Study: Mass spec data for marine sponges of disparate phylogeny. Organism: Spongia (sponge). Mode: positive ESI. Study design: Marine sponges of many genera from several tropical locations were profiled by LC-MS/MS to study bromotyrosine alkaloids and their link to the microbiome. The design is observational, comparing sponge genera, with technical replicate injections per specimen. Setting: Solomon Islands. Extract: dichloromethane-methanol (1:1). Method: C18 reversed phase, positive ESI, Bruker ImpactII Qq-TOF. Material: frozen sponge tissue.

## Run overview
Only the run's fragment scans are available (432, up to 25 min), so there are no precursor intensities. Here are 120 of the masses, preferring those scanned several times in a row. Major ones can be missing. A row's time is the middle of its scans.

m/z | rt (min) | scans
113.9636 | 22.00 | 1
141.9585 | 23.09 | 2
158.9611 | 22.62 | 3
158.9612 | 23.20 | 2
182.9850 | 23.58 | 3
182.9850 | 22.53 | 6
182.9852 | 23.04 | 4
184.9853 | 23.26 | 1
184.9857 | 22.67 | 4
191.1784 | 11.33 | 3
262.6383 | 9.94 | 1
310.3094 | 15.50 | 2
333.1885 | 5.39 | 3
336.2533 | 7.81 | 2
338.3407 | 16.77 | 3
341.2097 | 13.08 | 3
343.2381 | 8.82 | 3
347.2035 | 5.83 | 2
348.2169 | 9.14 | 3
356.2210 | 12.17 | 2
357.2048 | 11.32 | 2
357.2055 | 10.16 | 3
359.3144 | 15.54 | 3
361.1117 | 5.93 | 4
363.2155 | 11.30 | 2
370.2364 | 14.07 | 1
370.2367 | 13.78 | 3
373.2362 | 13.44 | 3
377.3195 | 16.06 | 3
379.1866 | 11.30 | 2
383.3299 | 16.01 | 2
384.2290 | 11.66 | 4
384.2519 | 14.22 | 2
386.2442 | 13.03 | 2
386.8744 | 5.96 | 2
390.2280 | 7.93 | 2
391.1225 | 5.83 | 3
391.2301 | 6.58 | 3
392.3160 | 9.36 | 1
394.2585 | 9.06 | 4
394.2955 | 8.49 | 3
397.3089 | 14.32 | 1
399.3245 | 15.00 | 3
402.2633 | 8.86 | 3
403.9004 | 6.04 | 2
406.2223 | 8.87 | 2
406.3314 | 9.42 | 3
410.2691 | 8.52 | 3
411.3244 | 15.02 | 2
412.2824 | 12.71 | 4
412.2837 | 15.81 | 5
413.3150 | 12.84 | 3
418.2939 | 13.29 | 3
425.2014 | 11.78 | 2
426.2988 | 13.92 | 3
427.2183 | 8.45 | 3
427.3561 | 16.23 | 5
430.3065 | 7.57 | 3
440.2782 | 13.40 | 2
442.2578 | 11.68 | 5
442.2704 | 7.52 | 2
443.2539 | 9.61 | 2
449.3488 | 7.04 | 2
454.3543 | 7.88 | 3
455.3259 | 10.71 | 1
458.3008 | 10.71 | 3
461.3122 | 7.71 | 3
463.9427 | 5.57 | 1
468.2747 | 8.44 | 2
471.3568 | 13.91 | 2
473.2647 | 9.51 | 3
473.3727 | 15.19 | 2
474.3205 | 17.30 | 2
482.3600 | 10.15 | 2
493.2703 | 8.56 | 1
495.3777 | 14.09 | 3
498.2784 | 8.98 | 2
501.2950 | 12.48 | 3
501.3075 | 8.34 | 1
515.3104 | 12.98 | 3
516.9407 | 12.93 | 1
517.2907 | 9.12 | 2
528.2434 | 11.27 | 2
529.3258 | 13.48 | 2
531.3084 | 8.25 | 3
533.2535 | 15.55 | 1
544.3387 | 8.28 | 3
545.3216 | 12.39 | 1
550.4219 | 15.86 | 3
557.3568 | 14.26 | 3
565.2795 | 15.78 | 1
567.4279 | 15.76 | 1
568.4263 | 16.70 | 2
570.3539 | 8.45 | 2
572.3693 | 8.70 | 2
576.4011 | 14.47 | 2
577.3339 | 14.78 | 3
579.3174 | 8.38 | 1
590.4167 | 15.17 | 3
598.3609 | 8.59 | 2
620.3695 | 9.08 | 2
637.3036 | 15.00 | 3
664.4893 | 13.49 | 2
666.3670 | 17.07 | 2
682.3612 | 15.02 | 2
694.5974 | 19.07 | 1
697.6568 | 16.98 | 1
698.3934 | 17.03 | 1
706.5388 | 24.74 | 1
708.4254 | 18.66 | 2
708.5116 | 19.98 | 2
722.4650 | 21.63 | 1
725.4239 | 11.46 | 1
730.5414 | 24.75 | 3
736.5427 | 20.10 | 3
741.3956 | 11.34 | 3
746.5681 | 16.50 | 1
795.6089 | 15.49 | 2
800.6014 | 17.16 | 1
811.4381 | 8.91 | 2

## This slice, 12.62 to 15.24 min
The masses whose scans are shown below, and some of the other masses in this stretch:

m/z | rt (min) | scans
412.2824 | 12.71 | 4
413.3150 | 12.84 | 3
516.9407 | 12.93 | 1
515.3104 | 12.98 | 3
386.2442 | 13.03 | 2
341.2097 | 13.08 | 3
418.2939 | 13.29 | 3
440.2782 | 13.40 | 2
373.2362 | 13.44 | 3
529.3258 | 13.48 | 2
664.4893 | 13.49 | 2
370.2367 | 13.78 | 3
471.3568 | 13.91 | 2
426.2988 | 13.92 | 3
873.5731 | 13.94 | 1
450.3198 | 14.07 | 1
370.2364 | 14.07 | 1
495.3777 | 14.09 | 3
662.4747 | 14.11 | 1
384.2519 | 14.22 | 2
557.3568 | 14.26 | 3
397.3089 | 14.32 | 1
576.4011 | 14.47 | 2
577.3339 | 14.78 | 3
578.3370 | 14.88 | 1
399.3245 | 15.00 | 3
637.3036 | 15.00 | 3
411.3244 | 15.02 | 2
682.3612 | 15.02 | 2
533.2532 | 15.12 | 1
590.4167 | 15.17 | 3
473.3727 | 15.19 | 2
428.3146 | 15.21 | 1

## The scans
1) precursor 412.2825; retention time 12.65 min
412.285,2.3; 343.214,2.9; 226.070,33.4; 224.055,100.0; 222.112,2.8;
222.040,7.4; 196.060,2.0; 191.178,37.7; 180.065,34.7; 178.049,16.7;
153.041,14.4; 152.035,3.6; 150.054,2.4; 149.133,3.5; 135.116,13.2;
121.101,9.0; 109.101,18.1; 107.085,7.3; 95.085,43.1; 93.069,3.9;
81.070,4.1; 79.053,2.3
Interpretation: Best ion formula, uncertain: C26H38NO3+.
Annotated peaks:
- 81.070 C6H9+
- 95.085 C7H11+
- 107.085 C8H11+
- 109.101 C8H13+
- 178.049 C9H8NO3+
- 180.065 C9H10NO3+
- 412.285 C26H38NO3+ (precursor)
Structure candidates for C26H37NO3 [M+H]+, most likely first:
- 0.19 CC1=CCCC2C1(C)CCC(C)C2(C)CC1=C(O)C(NC2CCCC2)=CC(=O)C1=O (in silico)
- 0.81 other

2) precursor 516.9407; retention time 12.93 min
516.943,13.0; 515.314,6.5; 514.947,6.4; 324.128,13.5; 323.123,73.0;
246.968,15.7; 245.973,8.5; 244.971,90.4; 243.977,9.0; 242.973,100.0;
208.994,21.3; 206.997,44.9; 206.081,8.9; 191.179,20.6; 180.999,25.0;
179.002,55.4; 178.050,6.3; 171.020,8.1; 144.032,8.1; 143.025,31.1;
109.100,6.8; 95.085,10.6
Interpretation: Low-mass fragments fit 95.085 C7H11+.

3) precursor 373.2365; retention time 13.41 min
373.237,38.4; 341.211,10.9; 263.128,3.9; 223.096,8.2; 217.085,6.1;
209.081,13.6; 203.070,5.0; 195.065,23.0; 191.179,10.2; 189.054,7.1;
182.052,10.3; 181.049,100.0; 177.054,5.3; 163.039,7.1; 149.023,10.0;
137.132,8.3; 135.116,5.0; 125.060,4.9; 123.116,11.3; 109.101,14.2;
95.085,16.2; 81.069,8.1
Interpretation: Likely formula C23H32O4 ([M+H]+, ion C23H33O4+).
Annotated peaks:
- 81.069 C6H9+
- 95.085 C7H11+
- 109.101 C8H13+
- 123.116 C9H15+
- 125.060 C7H9O2+
- 137.132 C10H17+
- 149.023 C8H5O3+
- 163.039 C9H7O3+
- 177.054 C10H9O3+
- 181.049 C9H9O4+
- 189.054 C11H9O3+
- 195.065 C10H11O4+
- 203.070 C12H11O3+
- 209.081 C11H13O4+
- 217.085 C13H13O3+
- 223.096 C12H15O4+
- 341.211 C22H29O3+ loss of CH4O
- 373.237 C23H33O4+ (precursor)

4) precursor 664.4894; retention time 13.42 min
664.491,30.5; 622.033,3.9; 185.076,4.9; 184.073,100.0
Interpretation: Probably PC 27:0, C35H70NO8P, as [M+H]+.
Annotated peaks:
- 184.073 C5H15NO4P+
- 664.491 C35H71NO8P+ (precursor)

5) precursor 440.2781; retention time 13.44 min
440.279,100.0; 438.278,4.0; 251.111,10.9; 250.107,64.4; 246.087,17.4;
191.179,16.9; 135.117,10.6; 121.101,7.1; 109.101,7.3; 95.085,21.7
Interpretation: Best ion formula, uncertain: C27H38NO4+. Possibly formed in the source.
Annotated peaks:
- 95.085 C7H11+
- 109.101 C8H13+
- 250.107 C13H16NO4+
- 440.279 C27H38NO4+ (precursor)

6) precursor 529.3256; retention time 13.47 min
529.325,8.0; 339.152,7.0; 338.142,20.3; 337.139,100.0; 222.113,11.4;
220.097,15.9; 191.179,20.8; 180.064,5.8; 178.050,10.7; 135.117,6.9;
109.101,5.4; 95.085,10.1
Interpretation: Low-mass fragments fit 109.101 C8H13+, 95.085 C7H11+.

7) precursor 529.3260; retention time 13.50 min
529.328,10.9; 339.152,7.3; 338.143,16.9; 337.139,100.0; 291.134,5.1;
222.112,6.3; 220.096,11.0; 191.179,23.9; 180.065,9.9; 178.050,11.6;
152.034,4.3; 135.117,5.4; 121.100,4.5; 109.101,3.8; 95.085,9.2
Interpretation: Low-mass fragments fit 95.085 C7H11+. Formula candidates: C30H45N2O6+ 0.49.

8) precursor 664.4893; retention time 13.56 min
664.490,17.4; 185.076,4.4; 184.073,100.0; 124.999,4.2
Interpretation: Likely formula C35H70NO8P ([M+H]+, ion C35H71NO8P+). Likely class: Glycerophospholipids.
Annotated peaks:
- 124.999 C2H6O4P+
- 184.073 C5H15NO4P+
- 664.490 C35H71NO8P+ (precursor)

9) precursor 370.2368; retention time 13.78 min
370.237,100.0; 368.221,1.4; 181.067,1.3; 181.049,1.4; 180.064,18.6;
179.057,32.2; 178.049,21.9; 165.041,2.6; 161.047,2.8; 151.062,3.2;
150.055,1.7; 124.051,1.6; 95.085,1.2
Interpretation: Likely formula C23H31NO3 ([M+H]+, ion C23H32NO3+). Likely class: Benzoxazoles.
Annotated peaks:
- 150.055 C8H8NO2+
- 178.049 C9H8NO3+
- 180.064 C9H10NO3+
- 370.237 C23H32NO3+ (precursor)

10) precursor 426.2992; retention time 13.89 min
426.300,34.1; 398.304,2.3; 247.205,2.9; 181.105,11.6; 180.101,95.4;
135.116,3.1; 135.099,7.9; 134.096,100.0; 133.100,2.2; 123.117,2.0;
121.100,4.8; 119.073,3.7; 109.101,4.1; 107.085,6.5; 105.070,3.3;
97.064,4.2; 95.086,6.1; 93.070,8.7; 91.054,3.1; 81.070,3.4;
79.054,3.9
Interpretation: Likely formula C27H39NO3 ([M+H]+, ion C27H40NO3+).
Annotated peaks:
- 93.070 C7H9+
- 95.086 C7H11+
- 97.064 C6H9O+
- 107.085 C8H11+
- 109.101 C8H13+
- 134.096 C9H12N+
- 180.101 C10H14NO2+
- 426.300 C27H40NO3+ (precursor)
Structure candidates for C27H39NO3 [M+H]+, most likely first:
- 0.44 Spongidepsin, C#CCCCC1CC(C)CCC(C)CC(C)C(=O)N(C)C(Cc2ccccc2)C(=O)O1
- 0.56 other

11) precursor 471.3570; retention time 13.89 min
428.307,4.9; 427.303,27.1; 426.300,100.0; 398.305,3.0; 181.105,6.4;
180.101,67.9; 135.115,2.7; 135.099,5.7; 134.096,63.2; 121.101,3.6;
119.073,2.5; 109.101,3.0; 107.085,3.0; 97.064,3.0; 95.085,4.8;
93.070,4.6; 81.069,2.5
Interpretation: Best ion formula, uncertain: C29H47N2O3+.
Annotated peaks:
- 93.070 C7H9+
- 95.085 C7H11+
- 134.096 C9H12N+
- 180.101 C10H14NO2+
- 426.300 C27H40NO3+ loss of C2H7N

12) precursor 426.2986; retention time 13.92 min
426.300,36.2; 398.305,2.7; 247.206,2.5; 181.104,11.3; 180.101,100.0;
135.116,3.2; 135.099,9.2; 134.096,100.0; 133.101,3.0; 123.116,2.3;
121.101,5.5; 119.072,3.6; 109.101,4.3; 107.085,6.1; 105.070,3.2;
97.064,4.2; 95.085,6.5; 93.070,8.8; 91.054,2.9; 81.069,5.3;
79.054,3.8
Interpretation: Likely formula C27H39NO3 ([M+H]+, ion C27H40NO3+).
Annotated peaks:
- 81.069 C6H9+
- 93.070 C7H9+
- 95.085 C7H11+
- 97.064 C6H9O+
- 107.085 C8H11+
- 109.101 C8H13+
- 134.096 C9H12N+
- 180.101 C10H14NO2+
- 426.300 C27H40NO3+ (precursor)
Structure candidates for C27H39NO3 [M+H]+, most likely first:
- 0.44 Spongidepsin, C#CCCCC1CC(C)CCC(C)CC(C)C(=O)N(C)C(Cc2ccccc2)C(=O)O1
- 0.56 other

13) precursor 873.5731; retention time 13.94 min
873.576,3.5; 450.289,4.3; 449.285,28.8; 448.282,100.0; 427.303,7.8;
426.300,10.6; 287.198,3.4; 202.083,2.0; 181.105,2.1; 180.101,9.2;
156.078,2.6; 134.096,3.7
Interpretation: Comes out with scan 10, and the two masses fit one molecule, C27H39NO3, as [M+H]+ there and [2M+Na]+ here. The ion is then C54H78N2NaO6+.
Annotated peaks:
- 180.101 C10H14NO2+
- 873.576 C54H78N2NaO6+ (precursor)

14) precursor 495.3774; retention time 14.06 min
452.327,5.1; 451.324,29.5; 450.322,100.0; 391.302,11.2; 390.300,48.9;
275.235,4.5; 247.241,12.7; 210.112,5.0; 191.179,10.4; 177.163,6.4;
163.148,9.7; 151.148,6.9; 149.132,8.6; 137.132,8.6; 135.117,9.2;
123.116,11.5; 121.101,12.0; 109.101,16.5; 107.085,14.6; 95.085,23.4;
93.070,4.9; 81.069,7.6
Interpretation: Best ion formula, uncertain: C28H51N2O5+.
Annotated peaks:
- 81.069 C6H9+
- 93.070 C7H9+
- 95.085 C7H11+
- 107.085 C8H11+
- 109.101 C8H13+
- 123.116 C9H15+
- 137.132 C10H17+
- 149.132 C11H17+
- 151.148 C11H19+
- 163.148 C12H19+
- 177.163 C13H21+
- 210.112 C11H16NO3+
- 247.241 C18H31+
- 275.235 C19H31O+
- 390.300 C24H40NO3+
- 450.322 C26H44NO5+ loss of C2H7N

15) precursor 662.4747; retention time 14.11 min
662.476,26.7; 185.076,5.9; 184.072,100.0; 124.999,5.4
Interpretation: Likely formula C35H68NO8P ([M+H]+, ion C35H69NO8P+). Likely class: Glycerophospholipids.
Annotated peaks:
- 124.999 C2H6O4P+
- 184.072 C5H15NO4P+
- 662.476 C35H69NO8P+ (precursor)

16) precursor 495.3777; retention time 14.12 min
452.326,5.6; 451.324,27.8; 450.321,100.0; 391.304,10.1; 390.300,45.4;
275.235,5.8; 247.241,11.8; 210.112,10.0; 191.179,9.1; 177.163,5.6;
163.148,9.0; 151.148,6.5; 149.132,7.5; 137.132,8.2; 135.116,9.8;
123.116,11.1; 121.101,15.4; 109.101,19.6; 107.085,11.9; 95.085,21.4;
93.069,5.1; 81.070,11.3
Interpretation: Best ion formula, uncertain: C28H51N2O5+.
Annotated peaks:
- 81.070 C6H9+
- 93.069 C7H9+
- 95.085 C7H11+
- 107.085 C8H11+
- 109.101 C8H13+
- 123.116 C9H15+
- 137.132 C10H17+
- 149.132 C11H17+
- 151.148 C11H19+
- 163.148 C12H19+
- 177.163 C13H21+
- 210.112 C11H16NO3+
- 247.241 C18H31+
- 275.235 C19H31O+
- 390.300 C24H40NO3+
- 450.321 C26H44NO5+ loss of C2H7N

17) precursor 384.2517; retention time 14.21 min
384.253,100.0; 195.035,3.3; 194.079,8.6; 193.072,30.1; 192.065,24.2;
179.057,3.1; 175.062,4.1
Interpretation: Likely formula C24H33NO3 ([M+H]+, ion C24H34NO3+).
Annotated peaks:
- 192.065 C10H10NO3+
- 384.253 C24H34NO3+ (precursor)

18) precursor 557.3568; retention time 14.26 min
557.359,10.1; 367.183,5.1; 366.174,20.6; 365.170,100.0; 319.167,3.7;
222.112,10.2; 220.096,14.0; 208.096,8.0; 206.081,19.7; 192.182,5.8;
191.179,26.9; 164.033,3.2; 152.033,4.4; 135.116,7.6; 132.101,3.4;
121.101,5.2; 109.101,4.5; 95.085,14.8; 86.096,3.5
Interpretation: Low-mass fragments fit 95.085 C7H11+.

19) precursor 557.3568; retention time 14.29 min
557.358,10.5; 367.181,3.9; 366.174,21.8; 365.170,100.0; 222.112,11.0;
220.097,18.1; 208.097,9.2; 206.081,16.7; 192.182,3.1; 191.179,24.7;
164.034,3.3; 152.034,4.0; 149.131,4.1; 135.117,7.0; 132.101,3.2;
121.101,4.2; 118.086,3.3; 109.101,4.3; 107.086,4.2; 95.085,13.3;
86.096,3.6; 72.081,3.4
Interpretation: Low-mass fragments fit 95.085 C7H11+.

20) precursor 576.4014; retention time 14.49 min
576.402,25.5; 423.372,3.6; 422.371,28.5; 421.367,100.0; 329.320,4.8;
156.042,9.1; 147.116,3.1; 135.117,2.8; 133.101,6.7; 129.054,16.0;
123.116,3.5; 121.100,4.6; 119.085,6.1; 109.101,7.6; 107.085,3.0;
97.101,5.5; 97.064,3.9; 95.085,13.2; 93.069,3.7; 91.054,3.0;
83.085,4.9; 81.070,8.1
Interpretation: Best ion formula, uncertain: C30H59NO7P+.
Annotated peaks:
- 81.070 C6H9+
- 83.085 C6H11+
- 95.085 C7H11+
- 97.101 C7H13+
- 109.101 C8H13+
- 119.085 C9H11+
- 129.054 C6H9O3+
- 133.101 C10H13+
- 156.042 C3H11NO4P+
- 329.320 C24H41+
- 421.367 C27H49O3+
- 576.402 C30H59NO7P+ (precursor)

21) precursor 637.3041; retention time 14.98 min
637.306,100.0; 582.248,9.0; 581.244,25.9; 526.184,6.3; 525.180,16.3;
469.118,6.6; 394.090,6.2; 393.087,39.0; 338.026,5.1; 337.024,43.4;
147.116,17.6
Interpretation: Likely formula C33H50O8P2 ([M+H]+, ion C33H51O8P2+).
Annotated peaks:
- 147.116 C11H15+
- 393.087 C15H23O8P2+
- 469.118 C21H27O8P2+
- 525.180 C25H35O8P2+
- 581.244 C29H43O8P2+ loss of C4H8
- 637.306 C33H51O8P2+ (precursor)
Structure candidates for C33H50O8P2 [M+H]+, most likely first:
- 0.48 CC(C)(C)c1ccc(OP2(=O)OCC3(CO2)COP(=O)(Oc2ccc(C(C)(C)C)cc2C(C)(C)C)OC3)c(C(C)(C)C)c1
- 0.52 other

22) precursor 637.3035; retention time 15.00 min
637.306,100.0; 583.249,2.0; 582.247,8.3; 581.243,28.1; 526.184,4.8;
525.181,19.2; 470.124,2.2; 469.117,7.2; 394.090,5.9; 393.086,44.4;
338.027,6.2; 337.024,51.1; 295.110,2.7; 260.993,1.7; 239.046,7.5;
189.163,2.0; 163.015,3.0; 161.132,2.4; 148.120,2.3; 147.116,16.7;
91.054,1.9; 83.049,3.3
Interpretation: Best ion formula, uncertain: C33H51O8P2+.
Annotated peaks:
- 83.049 C5H7O+
- 147.116 C11H15+
- 161.132 C12H17+
- 163.015 C5H8O4P+
- 239.046 C11H12O4P+
- 393.086 C15H23O8P2+
- 469.117 C21H27O8P2+
- 525.181 C25H35O8P2+
- 581.243 C29H43O8P2+ loss of C4H8
- 637.306 C33H51O8P2+ (precursor)
Structure candidates for C33H50O8P2 [M+H]+, most likely first:
- 0.47 CC(C)(C)c1ccc(OP2(=O)OCC3(CO2)COP(=O)(Oc2ccc(C(C)(C)C)cc2C(C)(C)C)OC3)c(C(C)(C)C)c1
- 0.53 other

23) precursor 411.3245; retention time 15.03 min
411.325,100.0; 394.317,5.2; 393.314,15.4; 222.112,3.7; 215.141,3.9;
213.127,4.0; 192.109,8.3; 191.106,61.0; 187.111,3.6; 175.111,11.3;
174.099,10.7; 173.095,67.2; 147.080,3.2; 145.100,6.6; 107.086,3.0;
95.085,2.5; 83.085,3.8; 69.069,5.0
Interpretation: The ion is C28H43O2+. Likely class: Steroids and steroid derivatives.
Annotated peaks:
- 69.069 C5H9+
- 83.085 C6H11+
- 107.086 C8H11+
- 145.100 C11H13+
- 147.080 C10H11O+
- 173.095 C12H13O+
- 175.111 C12H15O+
- 187.111 C13H15O+
- 191.106 C12H15O2+
- 213.127 C15H17O+
- 215.141 C15H19O+
- 393.314 C28H41O+ loss of H2O
- 411.325 C28H43O2+ (precursor)

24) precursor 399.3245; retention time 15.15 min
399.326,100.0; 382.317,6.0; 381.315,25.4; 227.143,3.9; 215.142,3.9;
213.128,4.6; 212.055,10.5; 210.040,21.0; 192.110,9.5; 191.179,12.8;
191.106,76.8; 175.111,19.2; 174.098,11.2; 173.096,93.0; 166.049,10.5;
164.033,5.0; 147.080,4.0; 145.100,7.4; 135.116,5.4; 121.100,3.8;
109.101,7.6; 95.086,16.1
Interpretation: Likely formula C27H42O2 ([M+H]+, ion C27H43O2+). Likely class: Steroids and steroid derivatives.
Annotated peaks:
- 95.086 C7H11+
- 109.101 C8H13+
- 145.100 C11H13+
- 147.080 C10H11O+
- 173.096 C12H13O+
- 175.111 C12H15O+
- 191.106 C12H15O2+
- 213.128 C15H17O+
- 215.142 C15H19O+
- 227.143 C16H19O+
- 381.315 C27H41O+ loss of H2O
- 399.326 C27H43O2+ (precursor)
Structure candidates for C27H42O2 [M+H]+, most likely first:
- 0.44 CC(C)CCCC(C)C1CCC2C3=C(CCC21C)C1(C)CCC(O)CC1=CC3=O
- 0.06 CC1=C(C=CC2=CCCC3(C)C2CCC3C(C)CCCC(C)C)CC(O)CC1=O
- 0.50 other

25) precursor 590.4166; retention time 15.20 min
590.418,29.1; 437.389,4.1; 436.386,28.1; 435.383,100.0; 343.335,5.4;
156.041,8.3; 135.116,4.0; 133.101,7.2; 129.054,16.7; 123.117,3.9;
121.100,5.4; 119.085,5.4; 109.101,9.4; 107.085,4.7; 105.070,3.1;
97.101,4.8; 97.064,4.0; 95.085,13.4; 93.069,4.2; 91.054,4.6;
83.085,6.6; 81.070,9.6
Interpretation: The ion is C31H61NO7P+. Likely class: Glycerophospholipids.
Annotated peaks:
- 81.070 C6H9+
- 83.085 C6H11+
- 91.054 C7H7+
- 93.069 C7H9+
- 95.085 C7H11+
- 97.101 C7H13+
- 107.085 C8H11+
- 109.101 C8H13+
- 119.085 C9H11+
- 129.054 C6H9O3+
- 133.101 C10H13+
- 156.041 C3H11NO4P+
- 343.335 C25H43+
- 435.383 C28H51O3+
- 590.418 C31H61NO7P+ (precursor)

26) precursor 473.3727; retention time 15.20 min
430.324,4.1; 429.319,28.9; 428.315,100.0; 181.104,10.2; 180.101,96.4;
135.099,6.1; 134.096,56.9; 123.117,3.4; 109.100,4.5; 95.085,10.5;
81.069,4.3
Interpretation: Best ion formula, uncertain: C29H49N2O3+.
Annotated peaks:
- 81.069 C6H9+
- 95.085 C7H11+
- 109.100 C8H13+
- 134.096 C9H12N+
- 180.101 C10H14NO2+
- 428.315 C27H42NO3+ loss of C2H7N

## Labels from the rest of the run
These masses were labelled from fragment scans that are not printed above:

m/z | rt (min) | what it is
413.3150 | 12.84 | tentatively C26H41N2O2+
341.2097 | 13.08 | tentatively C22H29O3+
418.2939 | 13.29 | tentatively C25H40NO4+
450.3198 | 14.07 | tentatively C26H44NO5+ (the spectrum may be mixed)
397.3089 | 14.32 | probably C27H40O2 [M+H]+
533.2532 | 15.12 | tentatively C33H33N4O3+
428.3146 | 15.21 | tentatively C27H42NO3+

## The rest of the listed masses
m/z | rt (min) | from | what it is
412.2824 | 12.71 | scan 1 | tentatively C26H38NO3+
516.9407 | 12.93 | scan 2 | no label
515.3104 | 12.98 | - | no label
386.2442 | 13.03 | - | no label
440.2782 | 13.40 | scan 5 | tentatively C27H38NO4+
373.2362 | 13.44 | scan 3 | probably C23H32O4 [M+H]+
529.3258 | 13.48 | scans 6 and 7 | no label
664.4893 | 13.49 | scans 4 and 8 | likely PC 27:0, C35H70NO8P [M+H]+
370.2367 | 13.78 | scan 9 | probably C23H31NO3 [M+H]+
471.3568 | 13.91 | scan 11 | tentatively C29H47N2O3+
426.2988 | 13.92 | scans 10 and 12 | probably C27H39NO3 [M+H]+
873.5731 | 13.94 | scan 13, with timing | probably [2M+Na]+ of the molecule that gives 426.2988 (C27H39NO3)
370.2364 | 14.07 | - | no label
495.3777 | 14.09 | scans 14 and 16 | tentatively C28H51N2O5+
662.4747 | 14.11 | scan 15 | probably C35H68NO8P [M+H]+
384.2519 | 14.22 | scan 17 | probably C24H33NO3 [M+H]+
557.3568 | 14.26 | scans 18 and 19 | no label
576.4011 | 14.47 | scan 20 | tentatively C30H59NO7P+
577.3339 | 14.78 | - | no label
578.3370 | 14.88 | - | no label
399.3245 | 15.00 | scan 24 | probably C27H42O2 [M+H]+
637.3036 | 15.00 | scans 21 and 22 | probably C33H50O8P2 [M+H]+
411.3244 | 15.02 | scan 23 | C28H43O2+
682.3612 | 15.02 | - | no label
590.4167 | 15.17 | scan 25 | C31H61NO7P+
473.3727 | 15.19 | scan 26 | tentatively C29H49N2O3+

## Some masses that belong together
- At 13.92 min, 2 masses probably come from one molecule, C27H39NO3: 426.2988 [M+H]+ and 873.5731 [2M+Na]+.